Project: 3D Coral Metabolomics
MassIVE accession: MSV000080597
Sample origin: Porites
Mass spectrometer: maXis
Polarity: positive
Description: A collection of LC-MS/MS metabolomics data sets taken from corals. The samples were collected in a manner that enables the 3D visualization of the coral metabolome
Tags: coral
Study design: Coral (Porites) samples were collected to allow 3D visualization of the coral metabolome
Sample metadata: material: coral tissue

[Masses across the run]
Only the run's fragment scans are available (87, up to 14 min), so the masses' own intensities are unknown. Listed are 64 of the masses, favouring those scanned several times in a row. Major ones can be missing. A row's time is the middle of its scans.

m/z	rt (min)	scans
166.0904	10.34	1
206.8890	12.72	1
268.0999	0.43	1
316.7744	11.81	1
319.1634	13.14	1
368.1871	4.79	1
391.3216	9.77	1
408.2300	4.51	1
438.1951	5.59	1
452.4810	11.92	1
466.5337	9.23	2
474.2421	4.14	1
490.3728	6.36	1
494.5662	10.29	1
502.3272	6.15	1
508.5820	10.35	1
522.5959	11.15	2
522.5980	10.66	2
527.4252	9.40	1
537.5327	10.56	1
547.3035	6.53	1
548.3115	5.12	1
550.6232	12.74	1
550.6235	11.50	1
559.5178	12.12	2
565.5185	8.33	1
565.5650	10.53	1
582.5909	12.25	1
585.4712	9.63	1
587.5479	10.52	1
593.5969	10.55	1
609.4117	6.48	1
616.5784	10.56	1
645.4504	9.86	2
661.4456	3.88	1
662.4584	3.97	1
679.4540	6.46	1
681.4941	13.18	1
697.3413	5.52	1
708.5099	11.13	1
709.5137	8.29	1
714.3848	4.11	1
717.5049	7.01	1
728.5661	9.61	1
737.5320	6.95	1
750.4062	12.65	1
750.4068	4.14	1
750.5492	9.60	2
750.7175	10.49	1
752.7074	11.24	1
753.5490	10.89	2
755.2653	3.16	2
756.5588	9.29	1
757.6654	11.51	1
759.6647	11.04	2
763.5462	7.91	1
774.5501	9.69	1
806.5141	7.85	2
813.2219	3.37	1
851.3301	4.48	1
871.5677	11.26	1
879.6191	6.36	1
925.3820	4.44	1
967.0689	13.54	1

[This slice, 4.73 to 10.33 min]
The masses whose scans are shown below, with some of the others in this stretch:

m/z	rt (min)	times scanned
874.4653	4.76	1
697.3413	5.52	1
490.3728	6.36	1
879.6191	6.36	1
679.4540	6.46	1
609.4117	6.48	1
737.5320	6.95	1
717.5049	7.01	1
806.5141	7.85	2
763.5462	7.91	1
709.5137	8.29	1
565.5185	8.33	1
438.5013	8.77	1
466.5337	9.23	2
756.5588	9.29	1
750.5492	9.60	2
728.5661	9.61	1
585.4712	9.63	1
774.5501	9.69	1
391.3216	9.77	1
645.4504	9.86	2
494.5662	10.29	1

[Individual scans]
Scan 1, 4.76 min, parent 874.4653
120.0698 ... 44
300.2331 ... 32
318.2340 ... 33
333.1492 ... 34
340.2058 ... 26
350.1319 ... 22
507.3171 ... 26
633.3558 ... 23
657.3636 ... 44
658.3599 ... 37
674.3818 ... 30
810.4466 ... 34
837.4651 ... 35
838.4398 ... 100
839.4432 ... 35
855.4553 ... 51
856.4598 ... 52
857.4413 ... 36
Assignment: Neutral losses: NH3 to 857.4413, H2O to 856.4598, 2 H2O to 838.4398, CH2O2 + H2O to 810.4466.

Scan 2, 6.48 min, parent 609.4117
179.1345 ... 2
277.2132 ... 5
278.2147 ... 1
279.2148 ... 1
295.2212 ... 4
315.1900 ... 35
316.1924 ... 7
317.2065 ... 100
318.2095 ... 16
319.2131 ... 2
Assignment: Ranked ion formulas (unconfirmed): C33H57N2O8+ 0.15.

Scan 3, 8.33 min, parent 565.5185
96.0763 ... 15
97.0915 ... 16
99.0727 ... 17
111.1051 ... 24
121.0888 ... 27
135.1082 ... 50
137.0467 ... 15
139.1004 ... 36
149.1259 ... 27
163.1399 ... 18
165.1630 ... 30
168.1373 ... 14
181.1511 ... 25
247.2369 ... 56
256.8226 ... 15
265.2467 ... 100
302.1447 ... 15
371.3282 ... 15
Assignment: Tentative composition C36H69O4+. Much of the strong signal is not assigned to this ion.

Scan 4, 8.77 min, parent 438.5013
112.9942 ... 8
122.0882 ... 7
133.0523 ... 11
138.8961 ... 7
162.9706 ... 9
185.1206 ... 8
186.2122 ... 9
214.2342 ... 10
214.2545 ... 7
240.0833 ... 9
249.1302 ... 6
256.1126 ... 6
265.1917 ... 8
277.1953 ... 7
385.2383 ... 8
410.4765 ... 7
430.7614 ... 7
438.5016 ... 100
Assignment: Tentative composition C30H64N+. This scan alone may not settle the call.

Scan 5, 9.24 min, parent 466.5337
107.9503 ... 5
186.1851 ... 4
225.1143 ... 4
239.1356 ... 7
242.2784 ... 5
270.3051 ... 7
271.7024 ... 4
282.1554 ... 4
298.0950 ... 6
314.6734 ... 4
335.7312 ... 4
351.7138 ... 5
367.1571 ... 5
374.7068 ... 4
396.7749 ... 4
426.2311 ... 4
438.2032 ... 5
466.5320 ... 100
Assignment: Tentative composition C32H68N+. This scan alone may not settle the call.

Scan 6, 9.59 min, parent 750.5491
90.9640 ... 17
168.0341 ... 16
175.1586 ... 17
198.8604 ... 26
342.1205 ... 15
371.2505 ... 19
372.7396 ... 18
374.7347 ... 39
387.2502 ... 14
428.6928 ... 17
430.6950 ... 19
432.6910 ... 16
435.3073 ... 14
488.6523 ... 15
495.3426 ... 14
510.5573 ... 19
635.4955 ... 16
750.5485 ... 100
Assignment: Composition C41H77NNaO9+; not identified further. This ion alone may not settle the call. Much of the strong signal is not assigned to this ion.

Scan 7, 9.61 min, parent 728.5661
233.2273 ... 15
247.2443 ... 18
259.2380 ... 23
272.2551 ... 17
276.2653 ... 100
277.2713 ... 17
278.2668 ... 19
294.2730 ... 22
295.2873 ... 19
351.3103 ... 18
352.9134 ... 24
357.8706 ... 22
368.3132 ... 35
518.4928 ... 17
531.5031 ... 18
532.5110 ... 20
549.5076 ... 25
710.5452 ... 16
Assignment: Composition C41H78NO9+; not identified further. Much of the strong signal is not assigned to this ion.

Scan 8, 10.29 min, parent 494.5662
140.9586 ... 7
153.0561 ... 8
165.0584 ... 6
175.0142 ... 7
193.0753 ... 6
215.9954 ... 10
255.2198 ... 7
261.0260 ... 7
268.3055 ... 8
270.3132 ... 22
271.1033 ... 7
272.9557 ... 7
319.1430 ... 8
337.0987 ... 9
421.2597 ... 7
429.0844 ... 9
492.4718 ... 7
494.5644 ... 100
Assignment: Tentative composition C34H72N+.

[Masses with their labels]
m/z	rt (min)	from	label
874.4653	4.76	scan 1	unknown
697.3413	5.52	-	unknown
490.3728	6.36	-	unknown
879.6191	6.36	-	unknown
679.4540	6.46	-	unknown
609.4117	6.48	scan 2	unknown
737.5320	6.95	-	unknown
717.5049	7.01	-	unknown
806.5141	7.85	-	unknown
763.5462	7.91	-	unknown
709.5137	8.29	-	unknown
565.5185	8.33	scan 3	tentatively C36H69O4+ (the spectrum may be mixed)
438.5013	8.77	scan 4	tentatively C30H64N+
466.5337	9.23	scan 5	tentatively C32H68N+
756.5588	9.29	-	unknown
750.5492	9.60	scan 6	probably C41H77NNaO9+ (the spectrum may be mixed)
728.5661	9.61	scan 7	probably C41H78NO9+ (the spectrum may be mixed)
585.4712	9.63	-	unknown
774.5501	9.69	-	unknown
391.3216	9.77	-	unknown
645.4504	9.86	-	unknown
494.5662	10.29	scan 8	tentatively C34H72N+